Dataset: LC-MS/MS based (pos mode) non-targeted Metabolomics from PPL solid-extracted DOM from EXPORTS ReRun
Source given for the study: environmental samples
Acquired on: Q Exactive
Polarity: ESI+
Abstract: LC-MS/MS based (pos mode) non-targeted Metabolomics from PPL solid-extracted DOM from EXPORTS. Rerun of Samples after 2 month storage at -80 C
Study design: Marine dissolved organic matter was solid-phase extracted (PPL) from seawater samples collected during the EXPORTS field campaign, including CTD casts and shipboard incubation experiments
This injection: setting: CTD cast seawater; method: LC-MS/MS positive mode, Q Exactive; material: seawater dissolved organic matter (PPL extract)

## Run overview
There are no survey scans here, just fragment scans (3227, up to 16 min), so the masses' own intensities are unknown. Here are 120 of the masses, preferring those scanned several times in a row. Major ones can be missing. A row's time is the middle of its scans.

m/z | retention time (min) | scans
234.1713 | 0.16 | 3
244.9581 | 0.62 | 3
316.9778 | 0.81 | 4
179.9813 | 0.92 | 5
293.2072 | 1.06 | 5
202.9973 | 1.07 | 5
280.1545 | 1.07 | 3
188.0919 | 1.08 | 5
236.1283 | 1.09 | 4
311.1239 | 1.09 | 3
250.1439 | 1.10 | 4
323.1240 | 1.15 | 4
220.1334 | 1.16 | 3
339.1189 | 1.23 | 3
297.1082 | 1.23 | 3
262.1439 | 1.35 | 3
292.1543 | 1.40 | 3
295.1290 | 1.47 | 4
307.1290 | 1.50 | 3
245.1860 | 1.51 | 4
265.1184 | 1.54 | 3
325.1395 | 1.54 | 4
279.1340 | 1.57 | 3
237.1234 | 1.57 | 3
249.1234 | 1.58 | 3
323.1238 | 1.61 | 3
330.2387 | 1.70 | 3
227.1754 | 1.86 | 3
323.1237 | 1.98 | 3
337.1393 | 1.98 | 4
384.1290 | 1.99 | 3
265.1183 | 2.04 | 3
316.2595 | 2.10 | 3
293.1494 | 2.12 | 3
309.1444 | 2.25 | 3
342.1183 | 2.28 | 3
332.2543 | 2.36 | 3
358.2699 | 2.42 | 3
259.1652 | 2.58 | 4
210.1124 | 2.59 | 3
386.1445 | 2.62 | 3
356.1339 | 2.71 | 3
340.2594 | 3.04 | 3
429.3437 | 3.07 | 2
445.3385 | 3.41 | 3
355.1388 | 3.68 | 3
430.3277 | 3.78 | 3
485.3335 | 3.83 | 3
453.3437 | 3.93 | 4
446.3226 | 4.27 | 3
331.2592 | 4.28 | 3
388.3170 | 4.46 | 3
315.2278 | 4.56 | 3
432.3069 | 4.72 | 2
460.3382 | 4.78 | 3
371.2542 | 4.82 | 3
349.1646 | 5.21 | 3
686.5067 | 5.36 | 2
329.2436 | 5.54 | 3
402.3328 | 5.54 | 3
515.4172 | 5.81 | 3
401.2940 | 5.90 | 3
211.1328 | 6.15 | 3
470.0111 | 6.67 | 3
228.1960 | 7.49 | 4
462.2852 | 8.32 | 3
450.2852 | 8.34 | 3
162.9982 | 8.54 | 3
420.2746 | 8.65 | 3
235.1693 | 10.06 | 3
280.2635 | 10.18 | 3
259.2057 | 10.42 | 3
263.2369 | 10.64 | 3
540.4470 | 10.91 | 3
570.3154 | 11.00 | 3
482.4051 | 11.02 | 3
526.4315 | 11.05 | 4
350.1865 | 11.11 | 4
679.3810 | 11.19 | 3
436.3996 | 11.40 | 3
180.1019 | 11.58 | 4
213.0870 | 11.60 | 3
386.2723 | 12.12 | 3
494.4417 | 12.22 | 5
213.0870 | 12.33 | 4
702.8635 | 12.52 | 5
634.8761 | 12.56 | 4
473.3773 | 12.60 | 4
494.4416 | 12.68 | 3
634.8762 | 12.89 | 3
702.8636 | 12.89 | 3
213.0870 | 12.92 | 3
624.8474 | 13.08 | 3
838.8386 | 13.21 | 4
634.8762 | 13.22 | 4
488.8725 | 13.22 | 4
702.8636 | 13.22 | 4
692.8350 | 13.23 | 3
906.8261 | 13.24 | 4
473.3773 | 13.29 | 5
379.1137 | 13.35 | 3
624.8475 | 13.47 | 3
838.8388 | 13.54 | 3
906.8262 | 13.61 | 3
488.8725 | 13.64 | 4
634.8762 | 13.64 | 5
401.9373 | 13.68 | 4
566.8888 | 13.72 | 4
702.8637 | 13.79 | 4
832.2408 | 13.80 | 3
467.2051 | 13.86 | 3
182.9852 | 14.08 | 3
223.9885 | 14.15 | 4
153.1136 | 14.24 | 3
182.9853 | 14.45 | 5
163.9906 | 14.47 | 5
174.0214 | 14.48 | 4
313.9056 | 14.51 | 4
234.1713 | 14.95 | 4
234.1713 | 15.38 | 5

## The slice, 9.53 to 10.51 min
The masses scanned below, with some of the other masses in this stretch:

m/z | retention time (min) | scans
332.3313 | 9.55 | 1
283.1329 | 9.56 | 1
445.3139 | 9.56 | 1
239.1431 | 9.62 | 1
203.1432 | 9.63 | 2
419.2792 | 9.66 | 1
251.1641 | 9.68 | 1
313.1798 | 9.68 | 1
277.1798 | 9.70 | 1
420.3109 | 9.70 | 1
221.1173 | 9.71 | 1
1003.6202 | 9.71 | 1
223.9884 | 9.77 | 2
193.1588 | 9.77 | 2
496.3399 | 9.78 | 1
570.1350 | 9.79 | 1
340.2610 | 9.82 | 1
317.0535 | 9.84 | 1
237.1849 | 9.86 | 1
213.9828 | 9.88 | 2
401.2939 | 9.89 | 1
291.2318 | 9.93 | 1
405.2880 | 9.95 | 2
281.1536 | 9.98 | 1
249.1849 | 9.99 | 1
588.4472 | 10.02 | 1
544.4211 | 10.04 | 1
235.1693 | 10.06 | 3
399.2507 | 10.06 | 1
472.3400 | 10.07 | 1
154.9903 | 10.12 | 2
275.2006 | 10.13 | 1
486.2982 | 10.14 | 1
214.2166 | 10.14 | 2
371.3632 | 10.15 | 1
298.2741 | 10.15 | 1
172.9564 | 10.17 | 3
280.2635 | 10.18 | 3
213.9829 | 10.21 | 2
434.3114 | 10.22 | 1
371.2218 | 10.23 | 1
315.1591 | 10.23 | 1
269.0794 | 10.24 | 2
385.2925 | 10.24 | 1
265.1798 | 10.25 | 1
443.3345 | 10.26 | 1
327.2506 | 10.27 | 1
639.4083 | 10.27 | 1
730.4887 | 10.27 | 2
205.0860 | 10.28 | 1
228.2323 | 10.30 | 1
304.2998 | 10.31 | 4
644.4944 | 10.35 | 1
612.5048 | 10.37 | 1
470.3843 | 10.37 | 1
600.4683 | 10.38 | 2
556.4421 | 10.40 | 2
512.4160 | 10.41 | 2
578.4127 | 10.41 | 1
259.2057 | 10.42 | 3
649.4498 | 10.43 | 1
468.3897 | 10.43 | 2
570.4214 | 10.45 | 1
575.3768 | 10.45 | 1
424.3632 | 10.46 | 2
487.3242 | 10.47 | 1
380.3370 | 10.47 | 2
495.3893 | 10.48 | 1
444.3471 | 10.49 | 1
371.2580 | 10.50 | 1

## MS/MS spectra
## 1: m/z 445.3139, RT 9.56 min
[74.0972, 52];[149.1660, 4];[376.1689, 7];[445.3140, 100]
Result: Ion formula C22H46NaO7+; adduct and structure open. Another ion of the same compound would help confirm this.

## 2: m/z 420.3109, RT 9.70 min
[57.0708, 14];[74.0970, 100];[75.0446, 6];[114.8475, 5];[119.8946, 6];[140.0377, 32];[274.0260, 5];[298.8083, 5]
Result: Ion formula probably C25H42NO4+. (p = 0.57).
Peaks:
m/z 57.0708 C4H9+
m/z 74.0970 C4H12N+
m/z 75.0446 C3H7O2+

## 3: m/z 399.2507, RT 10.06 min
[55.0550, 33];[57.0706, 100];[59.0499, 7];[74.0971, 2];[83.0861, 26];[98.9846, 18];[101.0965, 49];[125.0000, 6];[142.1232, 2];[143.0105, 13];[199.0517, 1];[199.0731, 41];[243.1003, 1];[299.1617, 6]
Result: [M+H]+, C18H39O7P, CCCCOCCOP(=O)(OCCOCCCC)OCCOCCCC, Tri(butoxyethyl)phosphate [level 2].
Peaks:
m/z 55.0550 C4H7+
m/z 57.0706 C4H9+
m/z 59.0499 C3H7O+
m/z 83.0861 C6H11+
m/z 98.9846 H4O4P+
m/z 101.0965 C6H13O+
m/z 125.0000 C2H6O4P+
m/z 143.0105 C2H8O5P+
m/z 199.0731 C6H16O5P+
m/z 243.1003 C8H20O6P+
m/z 299.1617 C12H28O6P+

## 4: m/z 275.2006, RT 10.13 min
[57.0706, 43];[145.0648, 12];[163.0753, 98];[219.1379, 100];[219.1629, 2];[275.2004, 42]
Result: Likely formula C18H26O2 ([M+H]+, ion C18H27O2+). (p = 0.92). Likely class: Benzene and substituted derivatives.
Peaks:
m/z 57.0706 C4H9+
m/z 145.0648 C10H9O+
m/z 163.0753 C10H11O2+
m/z 219.1379 C14H19O2+
m/z 275.2004 precursor
Chance of each structure for C18H26O2 [M+H]+:
4-(3,5-ditert-butyl-4-hydroxyphenyl)but-3-en-2-one, CC(=O)C=Cc1cc(C(C)(C)C)c(O)c(C(C)(C)C)c1: 20%
3-(3,5-ditert-butyl-4-hydroxyphenyl)-2-methylprop-2-enal, CC(C=O)=Cc1cc(C(C)(C)C)c(O)c(C(C)(C)C)c1: 15%
not listed: 65%

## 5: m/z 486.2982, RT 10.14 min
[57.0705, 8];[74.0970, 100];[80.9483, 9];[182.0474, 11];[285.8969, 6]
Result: Low-mass fragments fit 74.0970 C4H12N+, 57.0705 C4H9+.

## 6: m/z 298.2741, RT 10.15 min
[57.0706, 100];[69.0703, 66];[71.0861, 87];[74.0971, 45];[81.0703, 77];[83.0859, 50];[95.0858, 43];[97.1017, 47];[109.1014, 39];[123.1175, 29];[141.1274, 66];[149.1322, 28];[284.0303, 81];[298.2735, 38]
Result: Ion formula C18H36NO2+; adduct and structure open. (p = 1.00). Likely class: Fatty Acyls.
Peaks:
m/z 57.0706 C4H9+
m/z 69.0703 C5H9+
m/z 71.0861 C5H11+
m/z 81.0703 C6H9+
m/z 83.0859 C6H11+
m/z 95.0858 C7H11+
m/z 97.1017 C7H13+
m/z 109.1014 C8H13+
m/z 123.1175 C9H15+
m/z 141.1274 C9H17O+
m/z 149.1322 C11H17+
m/z 298.2735 precursor

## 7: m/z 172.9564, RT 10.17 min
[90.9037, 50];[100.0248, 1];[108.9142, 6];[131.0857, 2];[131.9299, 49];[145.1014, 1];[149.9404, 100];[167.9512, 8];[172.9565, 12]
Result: Reads as inorganic or metal-containing ion. (p = 0.80)

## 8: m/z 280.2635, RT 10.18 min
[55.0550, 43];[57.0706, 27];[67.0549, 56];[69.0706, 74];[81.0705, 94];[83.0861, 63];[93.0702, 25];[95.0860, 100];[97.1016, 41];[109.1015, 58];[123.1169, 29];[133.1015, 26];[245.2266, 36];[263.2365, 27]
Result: Tentatively the lipid FA 18:2 amide (C18H33NO, [M+H]+). (p = 0.66).
Peaks:
m/z 55.0550 C4H7+
m/z 57.0706 C4H9+
m/z 67.0549 C5H7+
m/z 69.0706 C5H9+
m/z 81.0705 C6H9+
m/z 83.0861 C6H11+
m/z 93.0702 C7H9+
m/z 95.0860 C7H11+
m/z 97.1016 C7H13+
m/z 109.1015 C8H13+
m/z 123.1169 C9H15+
m/z 133.1015 C10H13+
m/z 245.2266 C18H29+

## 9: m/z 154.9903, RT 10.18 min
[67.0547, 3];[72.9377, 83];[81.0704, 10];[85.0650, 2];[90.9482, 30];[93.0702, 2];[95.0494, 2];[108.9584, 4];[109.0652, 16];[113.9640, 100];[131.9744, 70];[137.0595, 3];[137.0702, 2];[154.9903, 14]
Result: Reads as inorganic or metal-containing ion. (p = 0.80)

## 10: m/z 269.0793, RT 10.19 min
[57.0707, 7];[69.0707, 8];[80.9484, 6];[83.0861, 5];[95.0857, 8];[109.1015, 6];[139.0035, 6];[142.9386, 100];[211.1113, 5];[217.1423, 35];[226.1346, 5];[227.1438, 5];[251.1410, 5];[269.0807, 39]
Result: Low-mass fragments fit 109.1015 C8H13+, 95.0857 C7H11+.

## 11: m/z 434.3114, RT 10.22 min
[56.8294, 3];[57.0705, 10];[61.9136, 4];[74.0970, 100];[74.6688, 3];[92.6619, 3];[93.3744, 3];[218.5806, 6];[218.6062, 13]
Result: Ion formula probably C22H44NO7+. (p = 0.87).
Peaks:
m/z 57.0705 C4H9+
m/z 74.0970 C4H12N+

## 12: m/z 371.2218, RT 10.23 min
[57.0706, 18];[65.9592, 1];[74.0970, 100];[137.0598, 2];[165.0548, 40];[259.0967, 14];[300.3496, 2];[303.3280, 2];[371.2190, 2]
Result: Ion formula C23H31O4+; adduct and structure open. A better scan would help confirm this. Some main peaks are unassigned, so the spectrum may be mixed.

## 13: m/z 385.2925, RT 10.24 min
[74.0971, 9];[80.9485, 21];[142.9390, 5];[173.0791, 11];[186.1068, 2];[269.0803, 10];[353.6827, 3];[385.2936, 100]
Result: Ion formula C20H42NaO5+; adduct and structure open. Another ion of the same compound would help confirm this.

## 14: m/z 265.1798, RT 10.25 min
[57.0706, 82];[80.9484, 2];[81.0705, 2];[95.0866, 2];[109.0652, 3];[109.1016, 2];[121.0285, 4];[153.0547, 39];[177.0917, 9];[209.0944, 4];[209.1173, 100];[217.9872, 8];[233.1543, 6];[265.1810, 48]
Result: [M+H]+ of C16H24O3; best candidate, uncertain: Methyl 3,5-di-tert-butyl-4-hydroxybenzoate, COC(=O)c1cc(C(C)(C)C)c(O)c(C(C)(C)C)c1. (p = 0.52).
Peaks:
m/z 57.0706 C4H9+
m/z 153.0547 C8H9O3+
m/z 177.0917 C11H13O2+
m/z 209.1173 C12H17O3+
m/z 233.1543 C15H21O2+
m/z 265.1810 precursor
Chance of each structure for C16H24O3 [M+H]+:
Methyl 3,5-di-tert-butyl-4-hydroxybenzoate, COC(=O)c1cc(C(C)(C)C)c(O)c(C(C)(C)C)c1: 52%
not listed: 48%

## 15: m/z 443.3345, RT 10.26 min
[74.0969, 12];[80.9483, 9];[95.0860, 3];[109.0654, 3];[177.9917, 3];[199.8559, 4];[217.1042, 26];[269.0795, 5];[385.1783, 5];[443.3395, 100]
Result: Low-mass fragments fit 109.0654 C7H9O+, 95.0860 C7H11+, 74.0969 C4H12N+.

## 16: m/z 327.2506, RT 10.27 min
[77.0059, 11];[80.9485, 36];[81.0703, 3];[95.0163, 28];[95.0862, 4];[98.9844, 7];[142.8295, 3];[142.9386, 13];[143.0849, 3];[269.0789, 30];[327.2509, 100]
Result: Ion formula probably C17H36NaO4+. Another ion of the same compound would help confirm this. Some main peaks are unassigned, so the spectrum may be mixed.

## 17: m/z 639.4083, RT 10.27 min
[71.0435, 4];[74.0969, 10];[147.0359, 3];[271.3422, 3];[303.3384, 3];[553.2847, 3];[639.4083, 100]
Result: Ion formula C33H60NaO10+; adduct and structure open. Another ion of the same compound would help confirm this.

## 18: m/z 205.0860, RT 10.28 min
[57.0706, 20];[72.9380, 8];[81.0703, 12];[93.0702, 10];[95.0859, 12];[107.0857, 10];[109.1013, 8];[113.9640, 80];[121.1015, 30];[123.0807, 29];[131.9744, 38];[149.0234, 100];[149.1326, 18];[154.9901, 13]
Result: [M+H-H2O]+ of C12H14O4, probably Monobutyl phthalate, CCCCOC(=O)c1ccccc1C(=O)O. (p = 0.71). Likely class: Benzene and substituted derivatives.
Peaks:
m/z 57.0706 C4H9+
m/z 81.0703 C6H9+
m/z 93.0702 C7H9+
m/z 107.0857 C8H11+
m/z 121.1015 C9H13+
m/z 123.0807 C8H11O+
m/z 149.0234 C8H5O3+
Chance of each structure for C12H14O4 [M+H-H2O]+:
Monobutyl phthalate, CCCCOC(=O)c1ccccc1C(=O)O: 71%
not listed: 29%

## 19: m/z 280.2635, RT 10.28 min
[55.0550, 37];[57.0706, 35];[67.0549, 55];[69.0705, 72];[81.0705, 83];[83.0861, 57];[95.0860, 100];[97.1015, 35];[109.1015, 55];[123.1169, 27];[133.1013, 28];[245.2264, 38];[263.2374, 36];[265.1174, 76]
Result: Tentatively the lipid FA 18:2 amide (C18H33NO, [M+H]+). (p = 0.66).
Peaks:
m/z 55.0550 C4H7+
m/z 57.0706 C4H9+
m/z 67.0549 C5H7+
m/z 69.0705 C5H9+
m/z 81.0705 C6H9+
m/z 83.0861 C6H11+
m/z 95.0860 C7H11+
m/z 97.1015 C7H13+
m/z 109.1015 C8H13+
m/z 123.1169 C9H15+
m/z 133.1013 C10H13+
m/z 245.2264 C18H29+
m/z 263.2374 C18H31O+

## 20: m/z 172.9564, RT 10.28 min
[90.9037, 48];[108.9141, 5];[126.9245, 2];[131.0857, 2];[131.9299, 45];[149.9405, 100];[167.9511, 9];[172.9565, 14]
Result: Reads as inorganic or metal-containing ion. (p = 0.80)

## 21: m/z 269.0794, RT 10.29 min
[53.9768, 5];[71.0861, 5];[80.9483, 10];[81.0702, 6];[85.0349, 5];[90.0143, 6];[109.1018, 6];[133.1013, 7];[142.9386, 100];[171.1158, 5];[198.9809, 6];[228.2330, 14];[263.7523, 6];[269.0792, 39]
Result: Low-mass fragments fit 133.1013 C10H13+, 109.1018 C8H13+, 81.0702 C6H9+, 71.0861 C5H11+.

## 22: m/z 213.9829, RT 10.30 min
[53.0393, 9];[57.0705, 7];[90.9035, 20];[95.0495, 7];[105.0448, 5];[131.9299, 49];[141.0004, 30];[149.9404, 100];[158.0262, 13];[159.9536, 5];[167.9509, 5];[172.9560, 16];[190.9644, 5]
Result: Reads as inorganic or metal-containing ion. A better scan would help confirm this. (p = 0.78)

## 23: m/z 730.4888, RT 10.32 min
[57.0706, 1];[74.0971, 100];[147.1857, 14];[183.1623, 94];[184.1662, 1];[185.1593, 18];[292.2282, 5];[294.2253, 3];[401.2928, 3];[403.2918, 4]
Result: Candidate ion formulas, none certain: C42H68NO9+ 0.51. The first would be C42H67NO9 as [M+H]+. If C42H68NO9+: peaks explained: 292.2282 C18H30NO2+, 74.0971 C4H12N+.

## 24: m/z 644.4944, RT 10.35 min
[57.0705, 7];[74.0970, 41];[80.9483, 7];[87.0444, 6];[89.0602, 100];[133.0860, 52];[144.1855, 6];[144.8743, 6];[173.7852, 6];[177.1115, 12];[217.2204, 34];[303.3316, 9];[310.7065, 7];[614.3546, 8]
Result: Ion formula C32H70NO11+; adduct and structure open. (p = 0.97). Likely class: Organooxygen compounds. A better scan would help confirm this.
Peaks:
m/z 57.0705 C4H9+
m/z 87.0444 C4H7O2+
m/z 89.0602 C4H9O2+
m/z 133.0860 C6H13O3+

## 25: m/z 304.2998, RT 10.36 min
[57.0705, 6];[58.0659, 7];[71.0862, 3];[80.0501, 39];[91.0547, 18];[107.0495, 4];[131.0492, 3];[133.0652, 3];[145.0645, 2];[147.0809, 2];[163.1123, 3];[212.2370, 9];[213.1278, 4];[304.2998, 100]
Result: Tentatively Benzododecinium, CCCCCCCCCCCC[N+](C)(C)Cc1ccccc1 or a related isomer (C21H38N, [M]+). (p = 0.68).
Peaks:
m/z 57.0705 C4H9+
m/z 58.0659 C3H8N+
m/z 71.0862 C5H11+
m/z 80.0501 C5H6N+
m/z 91.0547 C7H7+
m/z 212.2370 C14H30N+
m/z 304.2998 precursor

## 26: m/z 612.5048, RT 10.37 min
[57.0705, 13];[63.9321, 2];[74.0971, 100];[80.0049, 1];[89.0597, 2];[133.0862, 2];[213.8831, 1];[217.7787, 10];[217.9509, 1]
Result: Ion formula probably C32H70NO9+. The call may need more than this one scan. (p = 0.82).
Peaks:
m/z 57.0705 C4H9+

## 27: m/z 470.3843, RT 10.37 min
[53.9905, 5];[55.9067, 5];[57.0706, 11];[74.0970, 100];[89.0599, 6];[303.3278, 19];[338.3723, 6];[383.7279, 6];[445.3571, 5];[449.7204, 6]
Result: Low-mass fragments fit 89.0599 C4H9O2+, 74.0970 C4H12N+. Candidate ion formulas, none certain: C27H52NO5+ 0.47.

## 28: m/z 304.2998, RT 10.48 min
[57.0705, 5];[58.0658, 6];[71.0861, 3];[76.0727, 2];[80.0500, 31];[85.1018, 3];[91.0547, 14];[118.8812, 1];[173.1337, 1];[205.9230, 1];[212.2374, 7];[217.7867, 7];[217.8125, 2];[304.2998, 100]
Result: Tentatively Benzododecinium, CCCCCCCCCCCC[N+](C)(C)Cc1ccccc1 or a related isomer (C21H38N, [M]+). (p = 0.69).
Peaks:
m/z 57.0705 C4H9+
m/z 58.0658 C3H8N+
m/z 71.0861 C5H11+
m/z 80.0500 C5H6N+
m/z 85.1018 C6H13+
m/z 91.0547 C7H7+
m/z 212.2374 C14H30N+
m/z 304.2998 precursor

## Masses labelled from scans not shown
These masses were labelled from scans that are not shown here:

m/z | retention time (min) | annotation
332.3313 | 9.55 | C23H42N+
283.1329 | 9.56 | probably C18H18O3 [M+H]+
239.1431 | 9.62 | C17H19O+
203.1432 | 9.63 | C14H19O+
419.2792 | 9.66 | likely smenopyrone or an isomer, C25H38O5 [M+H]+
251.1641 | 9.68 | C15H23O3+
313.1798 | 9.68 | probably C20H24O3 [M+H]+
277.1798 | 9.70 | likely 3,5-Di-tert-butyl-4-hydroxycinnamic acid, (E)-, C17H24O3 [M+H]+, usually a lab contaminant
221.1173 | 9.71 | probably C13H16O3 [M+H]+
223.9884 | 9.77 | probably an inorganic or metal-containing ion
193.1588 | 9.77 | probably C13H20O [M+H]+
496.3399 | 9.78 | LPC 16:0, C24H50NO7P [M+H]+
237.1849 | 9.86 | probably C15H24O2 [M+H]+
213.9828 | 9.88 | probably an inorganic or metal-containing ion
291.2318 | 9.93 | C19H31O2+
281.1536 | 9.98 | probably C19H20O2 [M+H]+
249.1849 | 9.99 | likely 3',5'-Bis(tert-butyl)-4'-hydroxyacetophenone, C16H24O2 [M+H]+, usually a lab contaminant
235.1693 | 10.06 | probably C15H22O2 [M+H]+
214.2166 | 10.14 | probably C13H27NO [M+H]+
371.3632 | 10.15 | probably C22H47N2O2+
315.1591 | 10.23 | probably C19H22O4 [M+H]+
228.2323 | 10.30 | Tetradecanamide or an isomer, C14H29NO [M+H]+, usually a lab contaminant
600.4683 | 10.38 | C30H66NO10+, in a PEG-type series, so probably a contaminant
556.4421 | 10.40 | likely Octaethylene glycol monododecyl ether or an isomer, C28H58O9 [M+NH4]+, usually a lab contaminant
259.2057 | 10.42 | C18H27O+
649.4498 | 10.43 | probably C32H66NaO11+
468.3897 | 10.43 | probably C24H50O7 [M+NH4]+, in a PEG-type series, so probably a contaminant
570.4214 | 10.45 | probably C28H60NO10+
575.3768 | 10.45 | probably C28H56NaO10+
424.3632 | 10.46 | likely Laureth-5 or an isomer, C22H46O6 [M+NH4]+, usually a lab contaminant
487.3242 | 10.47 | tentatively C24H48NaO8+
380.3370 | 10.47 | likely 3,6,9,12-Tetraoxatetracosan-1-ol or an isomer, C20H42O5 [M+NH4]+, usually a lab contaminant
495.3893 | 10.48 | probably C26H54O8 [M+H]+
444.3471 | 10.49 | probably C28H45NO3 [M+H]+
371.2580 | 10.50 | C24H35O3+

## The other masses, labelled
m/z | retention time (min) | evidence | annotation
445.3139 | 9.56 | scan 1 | probably C22H46NaO7+
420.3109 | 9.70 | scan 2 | tentatively C25H42NO4+
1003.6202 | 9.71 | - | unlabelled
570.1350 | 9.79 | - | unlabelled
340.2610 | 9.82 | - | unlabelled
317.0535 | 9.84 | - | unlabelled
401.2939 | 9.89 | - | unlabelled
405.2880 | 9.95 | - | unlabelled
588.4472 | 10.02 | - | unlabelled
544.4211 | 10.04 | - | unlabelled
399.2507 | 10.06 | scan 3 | putatively Tri(butoxyethyl)phosphate, C18H39O7P [M+H]+, usually a lab contaminant
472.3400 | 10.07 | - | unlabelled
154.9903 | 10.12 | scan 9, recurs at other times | probably an inorganic or metal-containing ion (perhaps background, or a peak's tail)
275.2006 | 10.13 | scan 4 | probably C18H26O2 [M+H]+
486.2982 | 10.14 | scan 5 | unlabelled
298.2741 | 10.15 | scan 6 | C18H36NO2+
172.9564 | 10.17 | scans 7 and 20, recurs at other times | probably an inorganic or metal-containing ion (perhaps background, or a peak's tail)
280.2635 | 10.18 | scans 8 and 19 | tentatively FA 18:2 amide, C18H33NO [M+H]+
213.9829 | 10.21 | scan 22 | probably an inorganic or metal-containing ion
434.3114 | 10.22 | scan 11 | tentatively C22H44NO7+
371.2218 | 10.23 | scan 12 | probably C23H31O4+ (the spectrum may be mixed)
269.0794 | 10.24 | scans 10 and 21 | unlabelled
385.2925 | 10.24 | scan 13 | probably C20H42NaO5+
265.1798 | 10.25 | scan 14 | tentatively Methyl 3,5-di-tert-butyl-4-hydroxybenzoate, C16H24O3 [M+H]+, usually a lab contaminant
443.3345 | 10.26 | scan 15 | unlabelled
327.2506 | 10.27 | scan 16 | tentatively C17H36NaO4+ (the spectrum may be mixed)
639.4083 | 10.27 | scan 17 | probably C33H60NaO10+
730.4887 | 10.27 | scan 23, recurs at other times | unlabelled (perhaps background, or a peak's tail)
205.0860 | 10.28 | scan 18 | likely Monobutyl phthalate, C12H14O4 [M+H-H2O]+, usually a lab contaminant
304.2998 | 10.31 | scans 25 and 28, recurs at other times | tentatively Benzododecinium or an isomer, C21H38N [M]+, usually a lab contaminant (perhaps background, or a peak's tail)
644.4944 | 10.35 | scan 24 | probably C32H70NO11+, in a PEG-type series, so probably a contaminant
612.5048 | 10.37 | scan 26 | tentatively C32H70NO9+
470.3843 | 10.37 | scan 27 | unlabelled
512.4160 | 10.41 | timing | probably [M+NH4]+ of the molecule that gives 495.3893 (C26H54O8)
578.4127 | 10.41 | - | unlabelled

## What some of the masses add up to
- At 10.48 min, 2 masses probably come from one molecule, C26H54O8: 495.3893 [M+H]+ and 512.4160 [M+NH4]+.